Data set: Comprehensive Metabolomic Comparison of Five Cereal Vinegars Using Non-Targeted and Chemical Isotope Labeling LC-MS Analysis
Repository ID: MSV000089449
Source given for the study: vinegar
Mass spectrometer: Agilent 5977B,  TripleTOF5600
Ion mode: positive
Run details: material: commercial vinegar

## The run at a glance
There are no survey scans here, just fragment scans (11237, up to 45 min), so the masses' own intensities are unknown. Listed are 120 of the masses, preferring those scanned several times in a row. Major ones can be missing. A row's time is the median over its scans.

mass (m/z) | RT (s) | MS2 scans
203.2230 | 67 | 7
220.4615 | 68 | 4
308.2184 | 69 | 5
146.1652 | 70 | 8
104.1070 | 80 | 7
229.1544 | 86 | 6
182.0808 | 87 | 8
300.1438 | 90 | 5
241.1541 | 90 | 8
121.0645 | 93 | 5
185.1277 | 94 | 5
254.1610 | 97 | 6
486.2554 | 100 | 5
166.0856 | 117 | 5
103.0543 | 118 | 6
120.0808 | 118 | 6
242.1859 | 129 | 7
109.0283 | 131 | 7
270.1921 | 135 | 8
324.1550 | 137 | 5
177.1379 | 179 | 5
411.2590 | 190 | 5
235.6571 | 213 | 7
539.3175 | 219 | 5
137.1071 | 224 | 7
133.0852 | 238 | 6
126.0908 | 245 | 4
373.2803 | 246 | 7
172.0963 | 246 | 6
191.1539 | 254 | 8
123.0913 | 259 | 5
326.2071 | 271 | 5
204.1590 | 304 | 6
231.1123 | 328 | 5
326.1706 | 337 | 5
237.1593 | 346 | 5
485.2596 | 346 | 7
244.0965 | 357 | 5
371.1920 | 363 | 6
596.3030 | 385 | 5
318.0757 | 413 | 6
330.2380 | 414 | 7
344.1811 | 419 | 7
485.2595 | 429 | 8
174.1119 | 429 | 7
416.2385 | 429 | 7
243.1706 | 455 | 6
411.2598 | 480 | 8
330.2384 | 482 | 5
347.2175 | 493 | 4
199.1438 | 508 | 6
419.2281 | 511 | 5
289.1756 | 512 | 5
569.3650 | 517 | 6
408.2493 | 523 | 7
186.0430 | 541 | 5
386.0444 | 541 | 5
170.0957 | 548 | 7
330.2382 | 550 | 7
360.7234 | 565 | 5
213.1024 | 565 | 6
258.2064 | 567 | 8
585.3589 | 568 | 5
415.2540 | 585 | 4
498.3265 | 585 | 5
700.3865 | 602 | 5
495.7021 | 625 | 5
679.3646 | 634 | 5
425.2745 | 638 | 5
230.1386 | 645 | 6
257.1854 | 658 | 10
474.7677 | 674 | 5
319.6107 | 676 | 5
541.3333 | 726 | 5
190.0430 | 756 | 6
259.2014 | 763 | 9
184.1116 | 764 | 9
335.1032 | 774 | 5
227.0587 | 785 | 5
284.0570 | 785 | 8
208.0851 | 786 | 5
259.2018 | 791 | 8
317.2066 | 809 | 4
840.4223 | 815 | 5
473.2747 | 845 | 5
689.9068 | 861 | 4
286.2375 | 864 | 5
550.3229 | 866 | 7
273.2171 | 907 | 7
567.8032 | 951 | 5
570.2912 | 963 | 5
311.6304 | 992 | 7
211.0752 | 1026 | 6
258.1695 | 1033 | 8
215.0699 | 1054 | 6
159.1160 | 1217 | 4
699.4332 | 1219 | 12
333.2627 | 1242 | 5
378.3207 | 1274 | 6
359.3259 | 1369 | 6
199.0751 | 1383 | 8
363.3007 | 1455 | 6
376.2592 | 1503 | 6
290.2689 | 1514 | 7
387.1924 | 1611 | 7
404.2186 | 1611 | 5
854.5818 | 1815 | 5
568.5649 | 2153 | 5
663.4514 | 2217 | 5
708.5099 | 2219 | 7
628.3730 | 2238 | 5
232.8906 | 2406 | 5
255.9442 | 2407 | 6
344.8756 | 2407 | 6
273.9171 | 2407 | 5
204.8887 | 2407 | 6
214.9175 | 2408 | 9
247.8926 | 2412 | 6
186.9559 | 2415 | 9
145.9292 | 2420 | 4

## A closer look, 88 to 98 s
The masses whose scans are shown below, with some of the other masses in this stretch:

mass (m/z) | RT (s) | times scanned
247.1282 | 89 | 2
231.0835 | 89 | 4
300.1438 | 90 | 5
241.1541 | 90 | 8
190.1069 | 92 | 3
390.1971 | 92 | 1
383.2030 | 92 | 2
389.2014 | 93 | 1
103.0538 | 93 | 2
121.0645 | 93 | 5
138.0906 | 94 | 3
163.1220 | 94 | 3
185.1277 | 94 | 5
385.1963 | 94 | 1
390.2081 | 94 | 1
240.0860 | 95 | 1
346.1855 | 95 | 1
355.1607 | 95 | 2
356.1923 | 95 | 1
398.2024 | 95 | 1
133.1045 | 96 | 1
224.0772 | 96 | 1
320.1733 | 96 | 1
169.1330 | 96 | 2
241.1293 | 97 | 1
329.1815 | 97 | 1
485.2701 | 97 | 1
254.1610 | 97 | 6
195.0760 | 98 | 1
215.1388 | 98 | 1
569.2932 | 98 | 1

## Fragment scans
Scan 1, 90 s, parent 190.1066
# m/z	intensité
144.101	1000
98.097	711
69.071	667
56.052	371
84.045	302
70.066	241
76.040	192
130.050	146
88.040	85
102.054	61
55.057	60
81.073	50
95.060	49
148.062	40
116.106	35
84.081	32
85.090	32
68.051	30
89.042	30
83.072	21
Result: Ion formula C8H16NO4+; adduct and structure open.

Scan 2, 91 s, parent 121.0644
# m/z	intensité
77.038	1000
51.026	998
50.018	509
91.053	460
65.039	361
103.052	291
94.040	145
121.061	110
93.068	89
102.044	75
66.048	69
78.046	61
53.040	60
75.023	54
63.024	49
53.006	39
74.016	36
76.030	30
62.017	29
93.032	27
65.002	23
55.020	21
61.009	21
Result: Ion formula C8H9O+; adduct and structure open. This ion alone may not settle the call.

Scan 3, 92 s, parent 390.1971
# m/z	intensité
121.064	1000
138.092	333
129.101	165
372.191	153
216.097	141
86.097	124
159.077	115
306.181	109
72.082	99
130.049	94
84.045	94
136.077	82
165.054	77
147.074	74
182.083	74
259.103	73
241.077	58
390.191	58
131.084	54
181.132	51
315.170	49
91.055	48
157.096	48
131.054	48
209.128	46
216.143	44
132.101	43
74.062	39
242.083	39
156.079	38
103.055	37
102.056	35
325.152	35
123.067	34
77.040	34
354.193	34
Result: By mass alone: 138.092 C8H12NO+, 136.077 C8H10NO+, 86.097 C5H12N+, 84.045 C4H6NO+, 72.082 C4H10N+. Formula: undetermined. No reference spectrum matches.

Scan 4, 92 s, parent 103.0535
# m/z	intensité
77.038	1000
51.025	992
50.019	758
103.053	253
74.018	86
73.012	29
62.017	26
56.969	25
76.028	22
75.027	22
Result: Ion formula probably C8H7+. This ion alone may not settle the call. Some main peaks are unassigned, so the spectrum may be mixed.

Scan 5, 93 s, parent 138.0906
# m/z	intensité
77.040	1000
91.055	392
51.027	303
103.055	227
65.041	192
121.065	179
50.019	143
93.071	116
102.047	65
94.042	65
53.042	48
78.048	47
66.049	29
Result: Ion formula C8H12NO+; adduct and structure open. This ion alone may not settle the call. Some main peaks are unassigned, so the spectrum may be mixed.

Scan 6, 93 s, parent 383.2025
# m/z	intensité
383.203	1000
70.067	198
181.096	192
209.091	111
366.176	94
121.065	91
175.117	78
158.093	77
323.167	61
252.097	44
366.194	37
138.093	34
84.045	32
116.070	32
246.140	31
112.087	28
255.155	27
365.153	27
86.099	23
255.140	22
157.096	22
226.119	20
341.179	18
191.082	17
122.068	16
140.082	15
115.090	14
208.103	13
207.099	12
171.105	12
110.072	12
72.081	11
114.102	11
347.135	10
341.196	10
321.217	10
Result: Ion C16H27N6O5+, likely [M+H]+ of C16H26N6O5; structure open. Confidence 0.94. Likely class: Polypeptides.
Peaks:
- 383.203: C16H27N6O5+ precursor
- 366.176: C16H24N5O5+ loss of NH3
- 255.140: C6H19N6O5+
- 226.119: C10H16N3O3+
- 209.091: C8H11N5O2+•
- 191.082: C10H11N2O2+
- 158.093: C6H12N3O2+
- 140.082: C6H10N3O+
- 121.065: C8H9O+
- 116.070: C5H10NO2+
- 114.102: C5H12N3+
- 112.087: C5H10N3+
- 110.072: C5H8N3+
- 84.045: C4H6NO+
- 72.081: C4H10N+
Candidates for C16H26N6O5 [M+H]+, with the chance of each:
- PyroGlu-Pro-Arg, NC(N)=NCCCC(NC(=O)C1CCCN1C(=O)C1CCC(=O)N1)C(=O)O (0.47)
- other (0.53)

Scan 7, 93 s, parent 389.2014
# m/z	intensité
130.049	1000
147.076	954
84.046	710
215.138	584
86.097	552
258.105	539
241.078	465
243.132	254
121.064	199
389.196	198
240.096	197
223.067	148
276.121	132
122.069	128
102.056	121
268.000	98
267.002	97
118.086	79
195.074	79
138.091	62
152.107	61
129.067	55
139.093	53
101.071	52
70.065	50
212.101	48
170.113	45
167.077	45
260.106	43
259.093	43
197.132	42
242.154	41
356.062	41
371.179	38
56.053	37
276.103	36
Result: Ion C16H29N4O7+, likely [M+H]+ of C16H28N4O7; structure open. Confidence 0.97.
Peaks:
- 259.093: C10H15N2O6+
- 241.078: C5H13N4O7+
- 223.067: C5H11N4O6+
- 215.138: C10H19N2O3+
- 152.107: C9H14NO+
- 147.076: C5H11N2O3+
- 138.091: C8H12NO+
- 129.067: C5H9N2O2+
- 121.064: C8H9O+
- 102.056: C4H8NO2+
- 101.071: C4H9N2O+
- 86.097: C5H12N+
- 70.065: C4H8N+
Candidates for C16H28N4O7 [M+H]+, with the chance of each:
- Leu-Glu-Gln, CC(C)CC(N)C(=O)NC(CCC(=O)O)C(=O)NC(CCC(N)=O)C(=O)O (0.08)
- Ile-Glu-Gln, CCC(C)C(N)C(=O)NC(CCC(=O)O)C(=O)NC(CCC(N)=O)C(=O)O (0.06)
- other (0.86)

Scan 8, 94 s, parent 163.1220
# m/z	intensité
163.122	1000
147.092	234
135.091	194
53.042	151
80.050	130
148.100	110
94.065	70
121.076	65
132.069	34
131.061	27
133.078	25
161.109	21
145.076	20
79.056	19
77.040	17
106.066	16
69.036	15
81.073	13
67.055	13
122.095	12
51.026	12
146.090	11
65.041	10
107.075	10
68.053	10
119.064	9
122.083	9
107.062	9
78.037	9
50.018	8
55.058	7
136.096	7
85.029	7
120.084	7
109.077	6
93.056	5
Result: Ion C10H15N2+, likely [M+H]+ of C10H14N2; structure open. Confidence 0.99. Likely class: Diazines.
Peaks:
- 163.122: C10H15N2+ precursor
- 148.100: C9H12N2+•
- 147.092: C9H11N2+ loss of CH4
- 135.091: C8H11N2+ loss of C2H4
- 121.076: C7H9N2+ loss of C3H6
- 106.066: C7H8N+ loss of C3H7N
- 94.065: C6H8N+ loss of C4H7N
- 80.050: C5H6N+ loss of C5H9N
- 77.040: C6H5+ loss of C4H10N2
- 67.055: C5H7+ loss of C5H8N2

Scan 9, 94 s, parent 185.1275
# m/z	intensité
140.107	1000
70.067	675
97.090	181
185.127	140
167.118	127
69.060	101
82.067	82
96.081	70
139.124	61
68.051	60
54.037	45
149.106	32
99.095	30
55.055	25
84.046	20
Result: Mass differences fit H2O to 167.118, CH3NO to 140.107. By mass alone: 139.124 C8H15N2+, 96.081 C6H10N+. Formula: undetermined. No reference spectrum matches.

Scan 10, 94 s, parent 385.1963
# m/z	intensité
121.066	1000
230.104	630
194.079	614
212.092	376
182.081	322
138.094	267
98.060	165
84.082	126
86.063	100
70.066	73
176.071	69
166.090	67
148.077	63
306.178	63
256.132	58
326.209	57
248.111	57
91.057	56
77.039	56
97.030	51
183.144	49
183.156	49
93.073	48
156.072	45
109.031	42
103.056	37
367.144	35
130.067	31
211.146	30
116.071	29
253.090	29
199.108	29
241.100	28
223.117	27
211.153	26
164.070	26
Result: Ion formula probably C18H29N2O7+. Confidence 0.53.
Peaks:
- 256.132: C16H18NO2+
- 230.104: C10H16NO5+
- 212.092: C10H14NO4+
- 182.081: C9H12NO3+
- 176.071: C10H10NO2+
- 148.077: C9H10NO+
- 98.060: C5H8NO+
- 84.082: C5H10N+
- 77.039: C6H5+
- 70.066: C4H8N+
Candidates for C18H28N2O7 [M+H]+, with the chance of each:
- NCCc1ccc(OC(=O)CCCNCC(=O)C(O)C(O)C(O)CO)cc1 (in silico) (0.09)
- O=C(CCCNCC1(O)OC(CO)C(O)C1O)NCCc1ccc(O)cc1 (in silico) (0.03)
- other (0.88)

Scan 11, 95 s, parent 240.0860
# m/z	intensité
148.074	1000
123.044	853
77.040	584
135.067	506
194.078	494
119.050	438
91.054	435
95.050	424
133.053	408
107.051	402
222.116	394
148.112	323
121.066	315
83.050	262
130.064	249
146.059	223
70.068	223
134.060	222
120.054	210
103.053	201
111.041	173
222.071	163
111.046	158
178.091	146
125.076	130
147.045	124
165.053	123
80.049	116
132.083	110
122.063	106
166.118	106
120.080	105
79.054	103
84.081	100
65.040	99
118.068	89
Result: Ion formula C11H14NO5+; adduct and structure open.

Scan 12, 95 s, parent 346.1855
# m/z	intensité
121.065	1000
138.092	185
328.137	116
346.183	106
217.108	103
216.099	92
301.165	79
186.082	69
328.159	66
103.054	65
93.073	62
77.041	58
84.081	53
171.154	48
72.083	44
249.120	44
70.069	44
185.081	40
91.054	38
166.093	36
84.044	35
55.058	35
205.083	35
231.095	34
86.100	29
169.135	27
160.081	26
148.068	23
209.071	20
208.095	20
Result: By mass alone: 138.092 C8H12NO+, 121.065 C8H9O+, 103.054 C8H7+, 84.081 C5H10N+. Tentative formulas, best first: C16H28NO7+ 0.48. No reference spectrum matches.

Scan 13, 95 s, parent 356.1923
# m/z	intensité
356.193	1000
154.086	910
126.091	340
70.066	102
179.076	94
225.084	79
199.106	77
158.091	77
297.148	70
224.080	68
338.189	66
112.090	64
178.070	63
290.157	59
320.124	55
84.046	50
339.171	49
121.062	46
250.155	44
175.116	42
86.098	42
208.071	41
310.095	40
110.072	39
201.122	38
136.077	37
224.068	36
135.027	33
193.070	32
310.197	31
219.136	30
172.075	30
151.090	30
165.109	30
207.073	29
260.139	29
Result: Ion formula probably C15H26N5O5+. The call may need more than this one scan. Confidence 0.54.
Peaks:
- 356.193: C15H26N5O5+ precursor
- 250.155: C13H20N3O2+
- 208.071: C9H10N3O3+
- 154.086: C8H12NO2+
- 126.091: C7H12NO+
- 121.062: C3H9N2O3+
- 70.066: C4H8N+
Candidates for C15H25N5O5 [M+H]+, with the chance of each:
- CC(C)C(NC(=O)C(N)C(C)O)C(=O)NC(Cc1cnc[nH]1)C(=O)O (0.21)
- other (0.79)

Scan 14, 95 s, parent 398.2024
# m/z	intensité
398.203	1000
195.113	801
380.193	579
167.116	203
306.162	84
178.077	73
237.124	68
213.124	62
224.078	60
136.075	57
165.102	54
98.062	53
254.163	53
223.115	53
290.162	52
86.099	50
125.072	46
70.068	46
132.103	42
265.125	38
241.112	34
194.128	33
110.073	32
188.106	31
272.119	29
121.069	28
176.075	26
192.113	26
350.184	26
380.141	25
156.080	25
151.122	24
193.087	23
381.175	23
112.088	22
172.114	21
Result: Ion formula probably C17H28N5O6+. The call may need more than this one scan. Confidence 0.67.
Peaks:
- 398.203: C17H28N5O6+ precursor
- 380.193: C17H26N5O5+ loss of H2O
- 237.124: C12H17N2O3+
- 224.078: C8H10N5O3+
- 213.124: C10H17N2O3+
- 195.113: C10H15N2O2+
- 167.116: C7H13N5+•
- 165.102: C9H13N2O+
- 132.103: C6H14NO2+

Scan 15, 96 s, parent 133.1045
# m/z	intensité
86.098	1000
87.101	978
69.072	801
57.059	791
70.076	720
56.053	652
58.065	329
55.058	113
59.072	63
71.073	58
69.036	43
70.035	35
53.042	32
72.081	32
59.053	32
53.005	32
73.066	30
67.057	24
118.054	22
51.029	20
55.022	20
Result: Ion formula probably C6H14NO2+. What was isolated is the M+1 isotope of that ion.

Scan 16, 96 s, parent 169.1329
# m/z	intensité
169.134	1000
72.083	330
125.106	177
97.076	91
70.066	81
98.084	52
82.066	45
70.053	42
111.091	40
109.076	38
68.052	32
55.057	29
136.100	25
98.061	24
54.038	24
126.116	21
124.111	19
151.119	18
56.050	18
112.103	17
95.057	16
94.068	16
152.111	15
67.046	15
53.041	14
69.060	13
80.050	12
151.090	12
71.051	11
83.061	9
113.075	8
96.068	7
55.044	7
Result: Ion C9H17N2O+, likely [M+H]+ of C9H16N2O; structure open. Confidence 0.94.
Peaks:
- 169.134: C9H17N2O+ precursor
- 125.106: C7H13N2+ loss of C2H4O
- 111.091: C6H11N2+ loss of C3H6O
- 109.076: C6H9N2+ loss of C3H8O
- 98.061: C5H8NO+ loss of C4H9N
- 97.076: C5H9N2+ loss of C4H8O
- 82.066: C5H8N+ loss of C4H9NO
- 56.050: C3H6N+

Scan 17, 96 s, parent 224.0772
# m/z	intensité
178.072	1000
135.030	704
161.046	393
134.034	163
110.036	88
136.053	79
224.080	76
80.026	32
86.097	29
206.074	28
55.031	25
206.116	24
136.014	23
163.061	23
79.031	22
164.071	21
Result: Ion C8H10N5O3+, likely [M+H]+ of C8H9N5O3; structure open. Confidence 1.00. Likely class: Carboxylic acids and derivatives.
Peaks:
- 224.080: C8H10N5O3+ precursor
- 178.072: C7H8N5O+ loss of CH2O2
- 161.046: C7H5N4O+ loss of CH5NO2
- 135.030: C5H3N4O+ loss of C3H7NO2
- 134.034: C6H4N3O+ loss of C2H6N2O2
- 110.036: C4H4N3O+
Candidates for C8H9N5O3 [M+H]+, with the chance of each:
- 2-[(6-oxo-1,7-dihydropurin-2-yl)amino]propanoic acid, CC(Nc1nc2nc[nH]c2c(=O)[nH]1)C(=O)O (0.34)
- CC1(O)Nc2nc3nc[nH]c3c(=O)n2C1O (0.04)
- other (0.62)

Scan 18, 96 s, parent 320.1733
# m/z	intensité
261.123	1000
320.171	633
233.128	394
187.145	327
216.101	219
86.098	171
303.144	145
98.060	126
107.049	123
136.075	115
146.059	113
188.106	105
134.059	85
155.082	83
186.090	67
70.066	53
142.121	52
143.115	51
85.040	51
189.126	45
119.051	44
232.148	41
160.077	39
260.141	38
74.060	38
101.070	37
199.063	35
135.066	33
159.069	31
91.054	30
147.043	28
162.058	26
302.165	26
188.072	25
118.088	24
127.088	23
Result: Tentatively N=C(N)NCCCC1NC(=O)C(Cc2ccc(O)cc2)NC1=O or a related isomer (C15H21N5O3, [M+H]+). Confidence 0.65.
Peaks:
- 320.171: C15H22N5O3+ precursor
- 303.144: C15H19N4O3+ loss of NH3
- 261.123: C14H17N2O3+ loss of CH5N3
- 233.128: C13H17N2O2+ loss of C2H5N3O
- 188.106: C12H14NO+
- 187.145: C9H19N2O2+
- 155.082: C7H11N2O2+
- 146.059: C7H6N4+•
- 136.075: C8H10NO+
- 134.059: C8H8NO+
- 107.049: C7H7O+
- 98.060: C5H8NO+
- 86.098: C5H12N+
- 85.040: C3H5N2O+
- 70.066: C4H8N+

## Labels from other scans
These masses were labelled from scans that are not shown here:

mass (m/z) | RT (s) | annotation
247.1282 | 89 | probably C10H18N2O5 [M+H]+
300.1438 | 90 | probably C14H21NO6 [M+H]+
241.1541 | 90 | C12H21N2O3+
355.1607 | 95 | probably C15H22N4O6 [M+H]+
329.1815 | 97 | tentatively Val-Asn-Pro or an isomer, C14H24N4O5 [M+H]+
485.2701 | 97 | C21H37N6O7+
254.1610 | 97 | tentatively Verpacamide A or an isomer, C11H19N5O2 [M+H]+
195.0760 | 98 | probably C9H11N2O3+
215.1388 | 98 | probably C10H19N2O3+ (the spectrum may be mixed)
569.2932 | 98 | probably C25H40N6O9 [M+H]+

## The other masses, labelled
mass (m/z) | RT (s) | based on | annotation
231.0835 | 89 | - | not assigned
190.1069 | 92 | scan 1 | probably C8H16NO4+
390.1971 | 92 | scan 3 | not assigned
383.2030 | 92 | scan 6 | probably C16H26N6O5 [M+H]+
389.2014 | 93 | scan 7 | probably C16H28N4O7 [M+H]+
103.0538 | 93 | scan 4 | tentatively C8H7+ (the spectrum may be mixed)
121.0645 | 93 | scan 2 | probably C8H9O+
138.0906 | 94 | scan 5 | probably C8H12NO+ (the spectrum may be mixed)
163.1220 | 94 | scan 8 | probably C10H14N2 [M+H]+
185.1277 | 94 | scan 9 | not assigned
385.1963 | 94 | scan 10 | tentatively C18H29N2O7+
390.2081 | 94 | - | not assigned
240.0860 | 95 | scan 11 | probably C11H14NO5+
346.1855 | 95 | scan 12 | not assigned
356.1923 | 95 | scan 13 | tentatively C15H26N5O5+
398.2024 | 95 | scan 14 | tentatively C17H28N5O6+
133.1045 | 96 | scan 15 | perhaps an isotope peak of C6H14NO2+
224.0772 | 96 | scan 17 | probably C8H9N5O3 [M+H]+
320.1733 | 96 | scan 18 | tentatively N=C(N)NCCCC1NC(=O)C(Cc2ccc(O)cc2)NC1=O or an isomer, C15H21N5O3 [M+H]+
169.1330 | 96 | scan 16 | probably C9H16N2O [M+H]+
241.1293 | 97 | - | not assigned